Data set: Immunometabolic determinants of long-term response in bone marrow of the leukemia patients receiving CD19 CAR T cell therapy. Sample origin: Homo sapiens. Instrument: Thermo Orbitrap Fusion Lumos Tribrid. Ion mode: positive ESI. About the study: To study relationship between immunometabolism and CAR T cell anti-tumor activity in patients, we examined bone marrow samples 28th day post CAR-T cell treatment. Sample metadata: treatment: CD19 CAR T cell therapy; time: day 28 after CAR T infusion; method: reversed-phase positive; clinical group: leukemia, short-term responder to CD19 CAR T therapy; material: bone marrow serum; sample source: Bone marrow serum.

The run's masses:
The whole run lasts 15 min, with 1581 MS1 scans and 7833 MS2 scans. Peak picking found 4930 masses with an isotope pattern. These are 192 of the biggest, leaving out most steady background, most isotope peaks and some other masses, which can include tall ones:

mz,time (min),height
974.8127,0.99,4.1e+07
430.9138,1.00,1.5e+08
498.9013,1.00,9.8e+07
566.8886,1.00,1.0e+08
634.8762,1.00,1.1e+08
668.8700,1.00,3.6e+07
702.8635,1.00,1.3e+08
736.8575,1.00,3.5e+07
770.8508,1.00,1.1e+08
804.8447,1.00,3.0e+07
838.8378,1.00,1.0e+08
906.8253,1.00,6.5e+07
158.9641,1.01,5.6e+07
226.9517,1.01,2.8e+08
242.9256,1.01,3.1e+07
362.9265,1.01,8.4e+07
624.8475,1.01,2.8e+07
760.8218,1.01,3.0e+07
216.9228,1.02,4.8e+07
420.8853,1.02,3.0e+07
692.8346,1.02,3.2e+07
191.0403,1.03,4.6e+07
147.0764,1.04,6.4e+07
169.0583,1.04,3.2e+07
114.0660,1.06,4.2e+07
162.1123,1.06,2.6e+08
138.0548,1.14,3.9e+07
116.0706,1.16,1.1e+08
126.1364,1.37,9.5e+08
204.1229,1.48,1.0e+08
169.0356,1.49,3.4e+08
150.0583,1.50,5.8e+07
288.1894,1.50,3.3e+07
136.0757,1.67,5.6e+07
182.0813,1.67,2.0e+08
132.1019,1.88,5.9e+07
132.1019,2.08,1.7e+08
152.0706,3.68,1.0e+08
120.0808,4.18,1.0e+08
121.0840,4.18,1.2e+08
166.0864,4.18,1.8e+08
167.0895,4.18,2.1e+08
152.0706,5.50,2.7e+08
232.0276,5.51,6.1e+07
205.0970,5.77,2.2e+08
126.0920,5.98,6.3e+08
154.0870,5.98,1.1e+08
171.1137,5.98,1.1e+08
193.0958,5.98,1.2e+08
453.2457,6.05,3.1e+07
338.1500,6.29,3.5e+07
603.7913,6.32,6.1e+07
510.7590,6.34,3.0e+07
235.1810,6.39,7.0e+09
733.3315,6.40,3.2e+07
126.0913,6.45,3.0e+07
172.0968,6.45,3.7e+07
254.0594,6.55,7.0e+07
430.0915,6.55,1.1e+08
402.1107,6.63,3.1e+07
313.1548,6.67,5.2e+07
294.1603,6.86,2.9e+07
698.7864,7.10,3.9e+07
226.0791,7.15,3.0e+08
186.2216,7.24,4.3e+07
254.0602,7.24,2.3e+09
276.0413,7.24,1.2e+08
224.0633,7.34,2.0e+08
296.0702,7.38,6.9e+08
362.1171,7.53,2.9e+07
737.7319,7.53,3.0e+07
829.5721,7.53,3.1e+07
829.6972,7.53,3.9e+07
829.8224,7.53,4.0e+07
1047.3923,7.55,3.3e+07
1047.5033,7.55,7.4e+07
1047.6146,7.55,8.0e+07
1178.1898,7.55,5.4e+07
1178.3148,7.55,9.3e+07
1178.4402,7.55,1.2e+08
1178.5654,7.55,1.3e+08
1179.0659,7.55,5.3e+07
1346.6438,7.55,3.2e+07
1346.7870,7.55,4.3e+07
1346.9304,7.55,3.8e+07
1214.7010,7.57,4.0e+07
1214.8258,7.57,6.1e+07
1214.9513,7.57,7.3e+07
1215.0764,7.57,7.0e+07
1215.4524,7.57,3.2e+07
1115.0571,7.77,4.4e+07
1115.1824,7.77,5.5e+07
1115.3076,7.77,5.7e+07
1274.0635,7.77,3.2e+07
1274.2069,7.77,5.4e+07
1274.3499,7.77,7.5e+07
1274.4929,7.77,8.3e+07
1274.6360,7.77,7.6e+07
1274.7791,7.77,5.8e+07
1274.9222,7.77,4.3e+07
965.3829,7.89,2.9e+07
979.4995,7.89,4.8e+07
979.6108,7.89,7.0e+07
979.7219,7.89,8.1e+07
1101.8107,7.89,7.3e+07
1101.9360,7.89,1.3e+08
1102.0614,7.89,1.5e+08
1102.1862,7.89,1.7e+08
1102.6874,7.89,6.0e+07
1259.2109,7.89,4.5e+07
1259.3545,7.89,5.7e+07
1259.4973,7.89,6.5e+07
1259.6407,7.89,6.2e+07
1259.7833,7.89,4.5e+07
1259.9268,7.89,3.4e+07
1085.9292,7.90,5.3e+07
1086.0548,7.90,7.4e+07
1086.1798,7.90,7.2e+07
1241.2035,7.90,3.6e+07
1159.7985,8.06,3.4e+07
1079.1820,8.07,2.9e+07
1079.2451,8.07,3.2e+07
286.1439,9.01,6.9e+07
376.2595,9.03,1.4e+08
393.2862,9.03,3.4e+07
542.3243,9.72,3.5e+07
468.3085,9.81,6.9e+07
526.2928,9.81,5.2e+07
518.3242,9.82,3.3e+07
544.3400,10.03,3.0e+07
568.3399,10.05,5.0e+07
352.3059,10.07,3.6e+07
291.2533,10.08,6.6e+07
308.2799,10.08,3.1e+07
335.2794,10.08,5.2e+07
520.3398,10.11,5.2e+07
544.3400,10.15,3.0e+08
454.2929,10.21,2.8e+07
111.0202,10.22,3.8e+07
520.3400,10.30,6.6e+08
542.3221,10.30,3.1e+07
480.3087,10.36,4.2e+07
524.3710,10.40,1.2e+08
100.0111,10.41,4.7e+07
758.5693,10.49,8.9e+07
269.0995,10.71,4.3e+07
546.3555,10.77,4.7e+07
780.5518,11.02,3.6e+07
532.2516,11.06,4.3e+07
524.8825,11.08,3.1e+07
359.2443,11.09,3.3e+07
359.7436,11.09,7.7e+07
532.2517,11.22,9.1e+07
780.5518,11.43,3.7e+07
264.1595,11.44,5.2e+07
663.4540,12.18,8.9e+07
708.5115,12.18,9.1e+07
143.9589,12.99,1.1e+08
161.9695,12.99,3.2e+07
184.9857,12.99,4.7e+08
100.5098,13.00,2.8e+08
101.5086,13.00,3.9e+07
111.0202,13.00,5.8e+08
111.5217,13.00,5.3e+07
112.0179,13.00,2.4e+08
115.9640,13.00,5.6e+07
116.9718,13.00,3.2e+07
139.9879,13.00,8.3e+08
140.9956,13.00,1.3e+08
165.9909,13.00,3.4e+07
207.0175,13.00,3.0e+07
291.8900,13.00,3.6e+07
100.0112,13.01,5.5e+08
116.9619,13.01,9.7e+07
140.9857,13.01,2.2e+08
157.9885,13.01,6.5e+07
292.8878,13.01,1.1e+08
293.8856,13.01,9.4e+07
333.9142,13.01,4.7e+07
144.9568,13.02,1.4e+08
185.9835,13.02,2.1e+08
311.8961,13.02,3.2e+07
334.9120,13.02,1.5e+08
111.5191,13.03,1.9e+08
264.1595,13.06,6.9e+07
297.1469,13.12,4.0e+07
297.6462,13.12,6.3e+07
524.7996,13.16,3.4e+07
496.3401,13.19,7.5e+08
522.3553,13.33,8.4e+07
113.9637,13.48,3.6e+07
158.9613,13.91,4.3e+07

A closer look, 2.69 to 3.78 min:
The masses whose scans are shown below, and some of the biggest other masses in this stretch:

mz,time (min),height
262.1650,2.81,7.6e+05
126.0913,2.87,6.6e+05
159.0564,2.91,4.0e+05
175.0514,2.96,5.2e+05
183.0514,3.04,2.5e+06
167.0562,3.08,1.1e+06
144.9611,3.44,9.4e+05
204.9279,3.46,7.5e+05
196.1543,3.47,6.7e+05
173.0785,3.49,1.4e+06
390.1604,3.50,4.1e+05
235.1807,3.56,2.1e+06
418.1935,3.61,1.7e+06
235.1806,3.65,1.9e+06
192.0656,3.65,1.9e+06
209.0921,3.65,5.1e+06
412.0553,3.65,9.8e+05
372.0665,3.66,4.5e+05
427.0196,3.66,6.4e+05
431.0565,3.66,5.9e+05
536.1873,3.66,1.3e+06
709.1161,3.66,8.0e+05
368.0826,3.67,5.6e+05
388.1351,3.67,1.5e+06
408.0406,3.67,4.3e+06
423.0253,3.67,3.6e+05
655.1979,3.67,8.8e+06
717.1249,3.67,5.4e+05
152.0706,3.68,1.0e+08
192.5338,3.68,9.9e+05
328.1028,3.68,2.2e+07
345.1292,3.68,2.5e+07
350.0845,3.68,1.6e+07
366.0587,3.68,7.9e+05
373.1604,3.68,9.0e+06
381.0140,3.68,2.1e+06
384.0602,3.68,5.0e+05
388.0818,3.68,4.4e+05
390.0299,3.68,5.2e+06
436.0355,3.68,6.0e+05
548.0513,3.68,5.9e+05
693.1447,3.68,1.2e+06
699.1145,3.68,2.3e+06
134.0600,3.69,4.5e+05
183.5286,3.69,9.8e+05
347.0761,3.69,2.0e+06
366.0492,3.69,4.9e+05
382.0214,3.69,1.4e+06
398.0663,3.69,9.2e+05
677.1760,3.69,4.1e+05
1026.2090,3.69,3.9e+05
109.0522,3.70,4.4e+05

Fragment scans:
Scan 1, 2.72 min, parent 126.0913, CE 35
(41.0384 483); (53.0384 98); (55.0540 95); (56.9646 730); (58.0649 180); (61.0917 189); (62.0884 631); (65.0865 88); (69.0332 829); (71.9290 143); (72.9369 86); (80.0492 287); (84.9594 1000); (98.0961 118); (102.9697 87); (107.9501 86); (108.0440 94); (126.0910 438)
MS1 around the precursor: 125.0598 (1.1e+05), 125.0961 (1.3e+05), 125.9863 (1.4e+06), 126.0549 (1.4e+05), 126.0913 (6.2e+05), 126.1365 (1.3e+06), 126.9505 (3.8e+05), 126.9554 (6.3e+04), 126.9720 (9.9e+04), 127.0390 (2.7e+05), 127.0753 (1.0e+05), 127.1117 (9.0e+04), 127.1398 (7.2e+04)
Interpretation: The ion is C7H12NO+. Much of the strong signal is not assigned to this ion. The spectrum may be mixed.

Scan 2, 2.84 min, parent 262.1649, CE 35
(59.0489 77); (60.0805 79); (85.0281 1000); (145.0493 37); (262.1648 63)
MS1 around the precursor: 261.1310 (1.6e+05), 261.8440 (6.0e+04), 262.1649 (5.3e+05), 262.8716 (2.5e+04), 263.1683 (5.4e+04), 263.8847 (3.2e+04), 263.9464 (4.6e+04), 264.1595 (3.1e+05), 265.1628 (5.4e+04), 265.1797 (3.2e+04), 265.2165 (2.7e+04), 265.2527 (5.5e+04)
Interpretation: CAR 5:0;O, C12H23NO5, [M+H]+; acylcarnitine by its class-specific fragments.
Peak formulas, by exact mass: 59.0489 C3H7O+; 60.0805 C3H10N+; 85.0281 C4H5O2+ loss of C8H19NO3; 262.1648 C12H24NO5+ precursor

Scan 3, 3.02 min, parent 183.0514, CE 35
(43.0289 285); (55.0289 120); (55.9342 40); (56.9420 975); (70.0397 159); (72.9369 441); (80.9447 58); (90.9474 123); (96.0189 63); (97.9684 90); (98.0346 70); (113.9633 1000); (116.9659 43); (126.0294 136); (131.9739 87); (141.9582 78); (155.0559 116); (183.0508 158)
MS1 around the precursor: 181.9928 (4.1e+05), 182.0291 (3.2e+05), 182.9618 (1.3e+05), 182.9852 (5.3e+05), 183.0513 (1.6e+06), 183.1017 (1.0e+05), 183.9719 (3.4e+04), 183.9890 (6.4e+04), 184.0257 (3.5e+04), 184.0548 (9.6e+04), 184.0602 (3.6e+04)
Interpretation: The ion is C6H7N4O3+. Much of the strong signal is not assigned to this ion.

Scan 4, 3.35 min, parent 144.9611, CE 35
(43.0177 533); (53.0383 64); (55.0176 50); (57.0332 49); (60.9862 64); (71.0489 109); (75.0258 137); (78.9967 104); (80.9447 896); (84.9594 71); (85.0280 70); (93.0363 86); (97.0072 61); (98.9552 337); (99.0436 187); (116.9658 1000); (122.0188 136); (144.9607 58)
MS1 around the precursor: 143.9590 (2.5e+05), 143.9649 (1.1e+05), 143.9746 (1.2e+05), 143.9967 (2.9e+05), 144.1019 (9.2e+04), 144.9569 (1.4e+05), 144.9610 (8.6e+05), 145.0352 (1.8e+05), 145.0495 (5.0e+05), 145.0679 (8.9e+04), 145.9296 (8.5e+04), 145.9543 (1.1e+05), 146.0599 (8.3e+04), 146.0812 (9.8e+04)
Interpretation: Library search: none. No confident formula. Losses from the precursor: CO to 116.9658, CH2O2 to 98.9552, CH2O2 + H2O to 80.9447. The spectrum may be mixed.

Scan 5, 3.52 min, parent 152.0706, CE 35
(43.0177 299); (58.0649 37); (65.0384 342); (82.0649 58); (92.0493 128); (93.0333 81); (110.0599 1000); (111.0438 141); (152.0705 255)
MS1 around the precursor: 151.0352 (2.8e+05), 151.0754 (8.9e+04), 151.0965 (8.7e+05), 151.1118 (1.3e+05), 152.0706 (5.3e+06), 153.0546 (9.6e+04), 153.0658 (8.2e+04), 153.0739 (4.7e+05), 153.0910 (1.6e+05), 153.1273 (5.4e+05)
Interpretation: Level 2: Acetaminophen | C8H9NO2 | [M+H]+ | CC(=O)Nc1ccc(O)cc1 Alternative with the same formula: 3-Acetamidophenol (CC(=O)Nc1cccc(O)c1).
Peak formulas, by exact mass: 43.0177 C2H3O+ loss of C6H7NO; 65.0384 C5H5+ loss of C3H5NO2; 82.0649 C5H8N+ loss of C3H2O2; 92.0493 C6H6N+ loss of C2H4O2; 93.0333 C6H5O+ loss of C2H5NO; 110.0599 C6H8NO+ loss of C2H2O; 111.0438 C6H7O2+ loss of C2H3N; 152.0705 C8H10NO2+ precursor

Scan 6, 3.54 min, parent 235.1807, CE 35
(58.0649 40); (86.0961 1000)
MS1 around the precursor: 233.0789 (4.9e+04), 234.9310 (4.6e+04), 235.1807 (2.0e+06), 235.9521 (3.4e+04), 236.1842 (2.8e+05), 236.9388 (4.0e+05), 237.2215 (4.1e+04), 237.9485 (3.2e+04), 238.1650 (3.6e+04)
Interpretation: C14H23N2O+; most likely C14H22N2O as [M+H]+. No structure assigned. (p = 0.99).
Peak formulas, by exact mass: 58.0649 C3H8N+ loss of C11H15NO; 86.0961 C5H12N+ loss of C9H11NO

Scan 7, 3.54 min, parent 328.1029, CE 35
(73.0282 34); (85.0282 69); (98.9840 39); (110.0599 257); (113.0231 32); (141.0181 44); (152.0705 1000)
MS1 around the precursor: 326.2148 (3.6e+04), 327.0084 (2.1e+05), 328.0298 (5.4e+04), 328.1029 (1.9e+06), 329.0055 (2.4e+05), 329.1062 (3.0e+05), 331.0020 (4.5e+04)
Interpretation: [M+H]+ of Acetaminophen glucuronide (C14H17NO8); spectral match. CC(=O)Nc1ccc(OC2OC(C(=O)O)C(O)C(O)C2O)cc1 Isomers are not excluded.
Peak formulas, by exact mass: 73.0282 C3H5O2+; 85.0282 C4H5O2+; 110.0599 C6H8NO+; 113.0231 C5H5O3+; 141.0181 C6H5O4+ loss of C8H13NO4; 152.0705 C8H10NO2+ loss of C6H8O6

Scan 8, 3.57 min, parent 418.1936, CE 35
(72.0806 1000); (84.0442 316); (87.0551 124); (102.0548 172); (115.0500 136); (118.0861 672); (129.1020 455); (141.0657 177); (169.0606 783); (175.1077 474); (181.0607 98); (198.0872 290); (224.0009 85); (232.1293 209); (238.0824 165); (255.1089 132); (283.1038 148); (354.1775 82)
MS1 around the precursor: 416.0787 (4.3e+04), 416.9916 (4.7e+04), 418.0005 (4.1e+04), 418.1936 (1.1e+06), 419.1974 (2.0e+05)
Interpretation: C16H28N5O8+; most likely C16H27N5O8 as [M+H]+. No structure assigned. (p = 0.99).
Peak formulas, by exact mass: 72.0806 C4H10N+; 84.0442 C4H6NO+; 87.0551 C3H7N2O+; 102.0548 C4H8NO2+; 115.0500 C4H7N2O2+; 118.0861 C5H12NO2+; 129.1020 C6H13N2O+; 141.0657 C6H9N2O2+; 169.0606 C7H9N2O3+; 175.1077 C7H15N2O3+; 181.0607 C8H9N2O3+; 198.0872 C8H12N3O3+; 232.1293 C9H18N3O4+ loss of C7H10N2O4; 255.1089 C10H15N4O4+ loss of C6H13NO4
Possible structures for C16H27N5O8 [M+H]+ (probability): 21% CC(C)C(NC(=O)CNC(=O)CNC(=O)CNC(=O)C(N)CCC(=O)O)C(=O)O (in silico); 79% other

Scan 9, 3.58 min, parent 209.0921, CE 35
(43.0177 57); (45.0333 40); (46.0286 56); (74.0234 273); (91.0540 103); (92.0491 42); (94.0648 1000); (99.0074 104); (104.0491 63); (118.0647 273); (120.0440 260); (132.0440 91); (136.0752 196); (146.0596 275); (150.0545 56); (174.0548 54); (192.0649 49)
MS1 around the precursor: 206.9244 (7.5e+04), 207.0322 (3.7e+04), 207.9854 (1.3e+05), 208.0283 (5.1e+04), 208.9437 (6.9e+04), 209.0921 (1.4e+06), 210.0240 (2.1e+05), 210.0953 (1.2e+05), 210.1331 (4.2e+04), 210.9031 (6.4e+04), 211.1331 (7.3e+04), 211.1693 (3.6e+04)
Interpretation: C10H12N2O3, seen as [M+H]+. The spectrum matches Kynurenine, Nc1ccccc1C(=O)CC(N)C(=O)O (MSI level 2).
Peak formulas, by exact mass: 43.0177 C2H3O+ loss of C8H10N2O2; 46.0286 CH4NO+ loss of C9H9NO2; 74.0234 C2H4NO2+ loss of C8H9NO; 91.0540 C7H7+ loss of C3H6N2O3; 92.0491 C6H6N+ loss of C4H7NO3; 94.0648 C6H8N+ loss of C4H5NO3; 99.0074 C4H3O3+ loss of C6H10N2; 104.0491 C7H6N+ loss of C3H7NO3; 118.0647 C8H8N+ loss of C2H5NO3; 120.0440 C7H6NO+ loss of C3H7NO2; 132.0440 C8H6NO+ loss of C2H7NO2; 136.0752 C8H10NO+ loss of C2H3NO2; 146.0596 C9H8NO+ loss of CH5NO2; 150.0545 C8H8NO2+ loss of C2H5NO; 174.0548 C10H8NO2+ loss of H2O + NH3; 192.0649 C10H10NO3+ loss of NH3

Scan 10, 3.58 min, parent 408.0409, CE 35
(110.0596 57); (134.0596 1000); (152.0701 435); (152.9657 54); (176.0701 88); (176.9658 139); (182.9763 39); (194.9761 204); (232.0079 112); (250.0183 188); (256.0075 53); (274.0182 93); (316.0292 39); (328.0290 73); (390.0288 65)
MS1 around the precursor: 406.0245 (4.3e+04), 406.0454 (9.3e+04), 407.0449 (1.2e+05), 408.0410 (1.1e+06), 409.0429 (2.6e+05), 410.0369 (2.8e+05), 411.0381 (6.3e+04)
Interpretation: The ion is best explained as C13H14NO14+.
Peak formulas, by exact mass: 110.0596 C6H8NO+; 134.0596 C8H8NO+; 152.0701 C8H10NO2+; 176.9658 C4HO8+; 232.0079 C7H6NO8+ loss of C6H8O6; 250.0183 C7H8NO9+ loss of C6H6O5; 256.0075 C9H6NO8+ loss of C4H8O6; 274.0182 C9H8NO9+ loss of C4H6O5; 328.0290 C12H10NO10+ loss of CH4O4; 390.0288 C13H12NO13+ loss of H2O

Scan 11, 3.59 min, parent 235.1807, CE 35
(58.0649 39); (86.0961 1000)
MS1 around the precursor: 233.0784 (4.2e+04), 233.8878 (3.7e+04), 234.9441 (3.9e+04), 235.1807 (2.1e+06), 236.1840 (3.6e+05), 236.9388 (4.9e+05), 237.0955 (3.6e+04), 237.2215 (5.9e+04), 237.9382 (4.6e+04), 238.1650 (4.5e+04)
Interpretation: C14H23N2O+; most likely C14H22N2O as [M+H]+. No structure assigned. (p = 0.99).
Peak formulas, by exact mass: 86.0961 C5H12N+ loss of C9H11NO

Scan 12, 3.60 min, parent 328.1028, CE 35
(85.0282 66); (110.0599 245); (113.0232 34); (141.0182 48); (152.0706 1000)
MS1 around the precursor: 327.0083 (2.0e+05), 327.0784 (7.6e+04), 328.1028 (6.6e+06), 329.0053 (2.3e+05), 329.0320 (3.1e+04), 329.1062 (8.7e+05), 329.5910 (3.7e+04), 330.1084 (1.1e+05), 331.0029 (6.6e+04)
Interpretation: [M+H]+ of Acetaminophen glucuronide (C14H17NO8); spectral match. CC(=O)Nc1ccc(OC2OC(C(=O)O)C(O)C(O)C2O)cc1 Regioisomers cannot be ruled out by MS2.
Peak formulas, by exact mass: 85.0282 C4H5O2+; 110.0599 C6H8NO+; 113.0232 C5H5O3+; 141.0182 C6H5O4+ loss of C8H13NO4; 152.0706 C8H10NO2+ loss of C6H8O6

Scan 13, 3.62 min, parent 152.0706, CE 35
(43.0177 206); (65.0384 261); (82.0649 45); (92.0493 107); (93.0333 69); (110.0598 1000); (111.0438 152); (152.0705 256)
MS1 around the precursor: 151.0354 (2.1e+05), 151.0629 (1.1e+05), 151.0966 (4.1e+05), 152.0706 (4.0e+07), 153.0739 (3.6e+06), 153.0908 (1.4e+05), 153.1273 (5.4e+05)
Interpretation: C8H9NO2, seen as [M+H]+. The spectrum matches Acetaminophen, CC(=O)Nc1ccc(O)cc1 (MSI level 2). Could also be 3-Acetamidophenol (CC(=O)Nc1cccc(O)c1).
Peak formulas, by exact mass: 43.0177 C2H3O+ loss of C6H7NO; 65.0384 C5H5+ loss of C3H5NO2; 82.0649 C5H8N+ loss of C3H2O2; 92.0493 C6H6N+ loss of C2H4O2; 93.0333 C6H5O+ loss of C2H5NO; 110.0598 C6H8NO+ loss of C2H2O; 111.0438 C6H7O2+ loss of C2H3N; 152.0705 C8H10NO2+ precursor

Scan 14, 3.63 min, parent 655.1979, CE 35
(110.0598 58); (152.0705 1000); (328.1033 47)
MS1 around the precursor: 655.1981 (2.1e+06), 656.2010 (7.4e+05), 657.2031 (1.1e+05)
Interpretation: Appears at about the same time as scan 7, and together they fit one molecule, C14H17NO8, as [M+H]+ there and [2M+H]+ here. So this ion is probably C28H35N2O16+.
Peak formulas, by exact mass: 110.0598 C6H8NO+; 152.0705 C8H10NO2+

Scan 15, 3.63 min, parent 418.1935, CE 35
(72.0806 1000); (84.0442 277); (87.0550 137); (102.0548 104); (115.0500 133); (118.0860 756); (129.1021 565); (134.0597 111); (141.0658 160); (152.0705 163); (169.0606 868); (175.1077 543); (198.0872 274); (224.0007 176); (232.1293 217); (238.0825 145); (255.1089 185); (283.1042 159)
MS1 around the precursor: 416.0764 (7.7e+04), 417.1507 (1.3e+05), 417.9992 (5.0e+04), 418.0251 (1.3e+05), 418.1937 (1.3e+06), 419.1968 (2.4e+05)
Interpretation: C16H28N5O8+; most likely C16H27N5O8 as [M+H]+. No structure assigned. (p = 0.98).
Peak formulas, by exact mass: 72.0806 C4H10N+; 84.0442 C4H6NO+; 87.0550 C3H7N2O+; 102.0548 C4H8NO2+; 115.0500 C4H7N2O2+; 118.0860 C5H12NO2+; 129.1021 C6H13N2O+; 134.0597 C8H8NO+; 141.0658 C6H9N2O2+; 152.0705 C8H10NO2+; 169.0606 C7H9N2O3+; 175.1077 C7H15N2O3+; 198.0872 C8H12N3O3+; 232.1293 C9H18N3O4+ loss of C7H10N2O4; 238.0825 C12H14O5+•; 255.1089 C10H15N4O4+ loss of C6H13NO4; 283.1042 C13H17NO6+•
Possible structures for C16H27N5O8 [M+H]+ (probability): 21% CC(C)C(NC(=O)CNC(=O)CNC(=O)CNC(=O)C(N)CCC(=O)O)C(=O)O (in silico); 79% other

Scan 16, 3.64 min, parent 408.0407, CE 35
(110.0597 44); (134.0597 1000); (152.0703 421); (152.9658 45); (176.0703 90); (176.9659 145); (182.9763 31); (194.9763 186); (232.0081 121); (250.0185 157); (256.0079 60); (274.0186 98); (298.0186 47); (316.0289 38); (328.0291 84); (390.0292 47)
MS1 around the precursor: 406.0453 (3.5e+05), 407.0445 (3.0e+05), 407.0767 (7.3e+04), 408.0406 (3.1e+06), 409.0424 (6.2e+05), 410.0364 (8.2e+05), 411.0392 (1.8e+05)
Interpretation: Formula only (level 4): ion C13H14NO14+; adduct uncertain.
Peak formulas, by exact mass: 110.0597 C6H8NO+; 134.0597 C8H8NO+; 152.0703 C8H10NO2+; 176.9659 C4HO8+; 232.0081 C7H6NO8+ loss of C6H8O6; 250.0185 C7H8NO9+ loss of C6H6O5; 256.0079 C9H6NO8+ loss of C4H8O6; 274.0186 C9H8NO9+ loss of C4H6O5; 298.0186 C11H8NO9+ loss of C2H6O5; 328.0291 C12H10NO10+ loss of CH4O4; 390.0292 C13H12NO13+ loss of H2O

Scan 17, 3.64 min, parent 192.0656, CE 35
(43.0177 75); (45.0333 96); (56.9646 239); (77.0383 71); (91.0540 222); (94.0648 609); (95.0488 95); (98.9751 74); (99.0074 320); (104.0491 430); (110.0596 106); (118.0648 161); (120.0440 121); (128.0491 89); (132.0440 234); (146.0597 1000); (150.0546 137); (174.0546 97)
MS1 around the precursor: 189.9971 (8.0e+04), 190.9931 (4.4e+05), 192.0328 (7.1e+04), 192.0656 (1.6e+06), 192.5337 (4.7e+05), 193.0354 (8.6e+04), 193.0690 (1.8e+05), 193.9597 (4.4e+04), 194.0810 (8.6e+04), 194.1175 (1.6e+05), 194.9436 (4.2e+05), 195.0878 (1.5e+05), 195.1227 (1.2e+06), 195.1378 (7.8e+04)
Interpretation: Comes out with scan 9, and the two masses fit one molecule, C10H12N2O3, as [M+H]+ there and [M+H-NH3]+ here. The ion is then C10H10NO3+.
Peak formulas, by exact mass: 43.0177 C2H3O+ loss of C8H7NO2; 45.0333 C2H5O+ loss of C8H5NO2; 77.0383 C6H5+ loss of C4H5NO3; 91.0540 C7H7+ loss of C3H3NO3; 94.0648 C6H8N+ loss of C4H2O3; 95.0488 C6H7O+ loss of C4H3NO2; 99.0074 C4H3O3+ loss of C6H7N; 104.0491 C7H6N+ loss of C3H4O3; 110.0596 C6H8NO+ loss of C4H2O2; 118.0648 C8H8N+ loss of C2H2O3; 120.0440 C7H6NO+ loss of C3H4O2; 128.0491 C9H6N+ loss of CH2O2 + H2O; 132.0440 C8H6NO+ loss of C2H4O2; 146.0597 C9H8NO+ loss of CH2O2; 150.0546 C8H8NO2+ loss of C2H2O; 174.0546 C10H8NO2+ loss of H2O

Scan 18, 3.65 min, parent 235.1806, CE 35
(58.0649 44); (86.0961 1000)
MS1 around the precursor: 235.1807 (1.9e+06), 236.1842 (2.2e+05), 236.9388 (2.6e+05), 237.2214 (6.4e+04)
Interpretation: C14H23N2O+; most likely C14H22N2O as [M+H]+. No structure assigned. (p = 0.99).
Peak formulas, by exact mass: 58.0649 C3H8N+ loss of C11H15NO; 86.0961 C5H12N+ loss of C9H11NO

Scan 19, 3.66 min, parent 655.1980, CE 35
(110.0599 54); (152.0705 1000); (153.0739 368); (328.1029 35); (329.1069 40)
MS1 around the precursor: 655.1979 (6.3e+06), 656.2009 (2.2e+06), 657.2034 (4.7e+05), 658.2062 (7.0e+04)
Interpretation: Appears at about the same time as scan 7, and the two masses fit one molecule, C14H17NO8, as [M+H]+ there and [2M+H]+ here. So this ion is probably C28H35N2O16+.
Peak formulas, by exact mass: 110.0599 C6H8NO+; 152.0705 C8H10NO2+

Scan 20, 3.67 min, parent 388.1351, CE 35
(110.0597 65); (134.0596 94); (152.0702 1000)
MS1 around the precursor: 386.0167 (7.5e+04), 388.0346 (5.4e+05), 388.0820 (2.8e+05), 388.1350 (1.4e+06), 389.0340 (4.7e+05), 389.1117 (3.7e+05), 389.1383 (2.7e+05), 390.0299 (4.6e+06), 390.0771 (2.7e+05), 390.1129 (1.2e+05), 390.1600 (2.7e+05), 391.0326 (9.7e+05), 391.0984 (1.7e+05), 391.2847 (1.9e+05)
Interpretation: Best ion formula, uncertain: C15H22N3O9+. (p = 0.66).
Peak formulas, by exact mass: 110.0597 C6H8NO+; 134.0596 C8H8NO+; 152.0702 C8H10NO2+

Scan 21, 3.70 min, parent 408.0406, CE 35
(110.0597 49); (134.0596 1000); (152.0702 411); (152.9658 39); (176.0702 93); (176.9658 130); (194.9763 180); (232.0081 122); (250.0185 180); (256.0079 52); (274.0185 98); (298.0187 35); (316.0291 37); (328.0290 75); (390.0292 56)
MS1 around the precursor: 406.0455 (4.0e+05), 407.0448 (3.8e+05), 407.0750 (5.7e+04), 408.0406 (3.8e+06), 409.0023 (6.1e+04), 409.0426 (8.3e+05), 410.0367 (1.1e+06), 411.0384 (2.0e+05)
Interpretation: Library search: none. Ranked ion formulas (unconfirmed): C13H14NO14+, score 0.90. Under C13H14NO14+: fragments: 390.0292 C13H12NO13+, 328.0290 C12H10NO10+, 274.0185 C9H8NO9+, 256.0079 C9H6NO8+, 250.0185 C7H8NO9+, 232.0081 C7H6NO8+, 176.9658 C4HO8+, 152.0702 C8H10NO2+, 134.0596 C8H8NO+, 110.0597 C6H8NO+. Losses from the precursor: C6H8O6 to 232.0081.

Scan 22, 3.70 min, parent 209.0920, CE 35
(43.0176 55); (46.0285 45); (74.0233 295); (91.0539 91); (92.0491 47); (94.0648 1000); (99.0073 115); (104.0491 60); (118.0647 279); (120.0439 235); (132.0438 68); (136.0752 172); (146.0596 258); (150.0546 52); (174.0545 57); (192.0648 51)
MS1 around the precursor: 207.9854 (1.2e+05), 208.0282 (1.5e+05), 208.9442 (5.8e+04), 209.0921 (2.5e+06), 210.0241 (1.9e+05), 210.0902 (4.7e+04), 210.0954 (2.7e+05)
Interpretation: [M+H]+ of Kynurenine (C10H12N2O3); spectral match. Nc1ccccc1C(=O)CC(N)C(=O)O.
Peak formulas, by exact mass: 43.0176 C2H3O+ loss of C8H10N2O2; 46.0285 CH4NO+ loss of C9H9NO2; 74.0233 C2H4NO2+ loss of C8H9NO; 91.0539 C7H7+ loss of C3H6N2O3; 92.0491 C6H6N+ loss of C4H7NO3; 94.0648 C6H8N+ loss of C4H5NO3; 99.0073 C4H3O3+ loss of C6H10N2; 104.0491 C7H6N+ loss of C3H7NO3; 118.0647 C8H8N+ loss of C2H5NO3; 120.0439 C7H6NO+ loss of C3H7NO2; 132.0438 C8H6NO+ loss of C2H7NO2; 136.0752 C8H10NO+ loss of C2H3NO2; 146.0596 C9H8NO+ loss of CH5NO2; 150.0546 C8H8NO2+ loss of C2H5NO; 174.0545 C10H8NO2+ loss of H2O + NH3; 192.0648 C10H10NO3+ loss of NH3

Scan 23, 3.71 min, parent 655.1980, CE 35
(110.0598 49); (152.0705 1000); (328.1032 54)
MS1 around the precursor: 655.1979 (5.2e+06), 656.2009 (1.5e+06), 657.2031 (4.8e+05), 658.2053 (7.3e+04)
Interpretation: Elutes with scan 7, and together they fit one molecule, C14H17NO8, as [M+H]+ there and [2M+H]+ here. That would make the ion C28H35N2O16+.
Peak formulas, by exact mass: 110.0598 C6H8NO+; 152.0705 C8H10NO2+

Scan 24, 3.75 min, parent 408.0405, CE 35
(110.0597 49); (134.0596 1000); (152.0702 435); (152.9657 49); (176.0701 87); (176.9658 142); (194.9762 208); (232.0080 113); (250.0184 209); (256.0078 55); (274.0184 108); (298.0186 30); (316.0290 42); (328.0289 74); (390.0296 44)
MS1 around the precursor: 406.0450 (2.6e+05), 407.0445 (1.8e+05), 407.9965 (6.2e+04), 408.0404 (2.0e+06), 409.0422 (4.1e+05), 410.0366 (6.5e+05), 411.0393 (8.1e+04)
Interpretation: Level 4: C13H14NO14+.
Peak formulas, by exact mass: 110.0597 C6H8NO+; 134.0596 C8H8NO+; 152.0702 C8H10NO2+; 176.9658 C4HO8+; 232.0080 C7H6NO8+ loss of C6H8O6; 250.0184 C7H8NO9+ loss of C6H6O5; 256.0078 C9H6NO8+ loss of C4H8O6; 274.0184 C9H8NO9+ loss of C4H6O5; 316.0290 C11H10NO10+ loss of C2H4O4; 328.0289 C12H10NO10+ loss of CH4O4; 390.0296 C13H12NO13+ loss of H2O

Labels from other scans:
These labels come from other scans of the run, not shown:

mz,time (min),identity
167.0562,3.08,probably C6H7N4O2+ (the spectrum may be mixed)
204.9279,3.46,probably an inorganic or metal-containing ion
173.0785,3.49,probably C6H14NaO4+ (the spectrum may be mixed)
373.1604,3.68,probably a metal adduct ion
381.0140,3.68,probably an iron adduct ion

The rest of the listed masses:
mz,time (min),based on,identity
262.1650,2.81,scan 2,"CAR 5:0;O, C12H23NO5 [M+H]+"
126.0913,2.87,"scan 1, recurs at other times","probably C7H12NO+ (the spectrum may be mixed) (perhaps background, or a peak's tail)"
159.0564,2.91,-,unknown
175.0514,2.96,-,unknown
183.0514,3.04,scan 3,probably C6H7N4O3+ (the spectrum may be mixed)
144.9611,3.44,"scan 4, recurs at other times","unknown (perhaps background, or a peak's tail)"
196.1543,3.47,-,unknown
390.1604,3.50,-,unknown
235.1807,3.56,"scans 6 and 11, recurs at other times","probably C14H22N2O [M+H]+ (perhaps background, or a peak's tail)"
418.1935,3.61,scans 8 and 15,probably C16H27N5O8 [M+H]+
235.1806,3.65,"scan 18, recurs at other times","probably C14H22N2O [M+H]+ (perhaps background, or a peak's tail)"
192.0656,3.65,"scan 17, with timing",probably [M+H-NH3]+ of the molecule that gives 209.0921 (putatively Kynurenine)
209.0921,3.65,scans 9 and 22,"putatively Kynurenine, C10H12N2O3 [M+H]+"
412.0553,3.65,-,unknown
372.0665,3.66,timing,probably [M+2Na-H]+ of the molecule that gives 328.1028 (putatively Acetaminophen glucuronide or an isomer)
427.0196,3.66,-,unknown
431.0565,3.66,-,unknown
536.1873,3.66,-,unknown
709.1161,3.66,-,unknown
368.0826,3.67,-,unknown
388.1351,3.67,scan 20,tentatively C15H22N3O9+
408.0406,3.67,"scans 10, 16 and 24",C13H14NO14+
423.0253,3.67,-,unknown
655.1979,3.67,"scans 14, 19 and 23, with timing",probably [2M+H]+ of the molecule that gives 328.1028 (putatively Acetaminophen glucuronide or an isomer)
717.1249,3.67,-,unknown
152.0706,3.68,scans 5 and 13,"putatively Acetaminophen or an isomer, C8H9NO2 [M+H]+"
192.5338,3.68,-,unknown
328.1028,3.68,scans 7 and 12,"putatively Acetaminophen glucuronide or an isomer, C14H17NO8 [M+H]+"
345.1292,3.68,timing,probably [M+NH4]+ of the molecule that gives 328.1028 (putatively Acetaminophen glucuronide or an isomer)
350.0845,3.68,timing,probably [M+Na]+ of the molecule that gives 328.1028 (putatively Acetaminophen glucuronide or an isomer)
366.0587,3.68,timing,probably [M+K]+ of the molecule that gives 328.1028 (putatively Acetaminophen glucuronide or an isomer)
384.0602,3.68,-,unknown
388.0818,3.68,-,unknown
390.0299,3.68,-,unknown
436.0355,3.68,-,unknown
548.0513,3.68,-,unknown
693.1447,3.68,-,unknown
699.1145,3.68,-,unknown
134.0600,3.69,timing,probably an in-source fragment of the molecule that gives 408.0406 (C13H14NO14+)
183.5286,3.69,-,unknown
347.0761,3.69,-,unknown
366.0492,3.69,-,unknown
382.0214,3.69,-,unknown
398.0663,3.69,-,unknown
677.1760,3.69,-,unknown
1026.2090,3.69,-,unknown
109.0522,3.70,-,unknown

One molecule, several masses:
- At 3.65 min, 2 masses probably come from one molecule, putatively Kynurenine (C10H12N2O3): 209.0921 [M+H]+ and 192.0656 [M+H-NH3]+.
- At 3.68 min, 6 masses probably come from one molecule, putatively Acetaminophen glucuronide or an isomer (C14H17NO8): 328.1028 [M+H]+, 350.0845 [M+Na]+, 345.1292 [M+NH4]+, 366.0587 [M+K]+, 372.0665 [M+2Na-H]+ and 655.1979 [2M+H]+.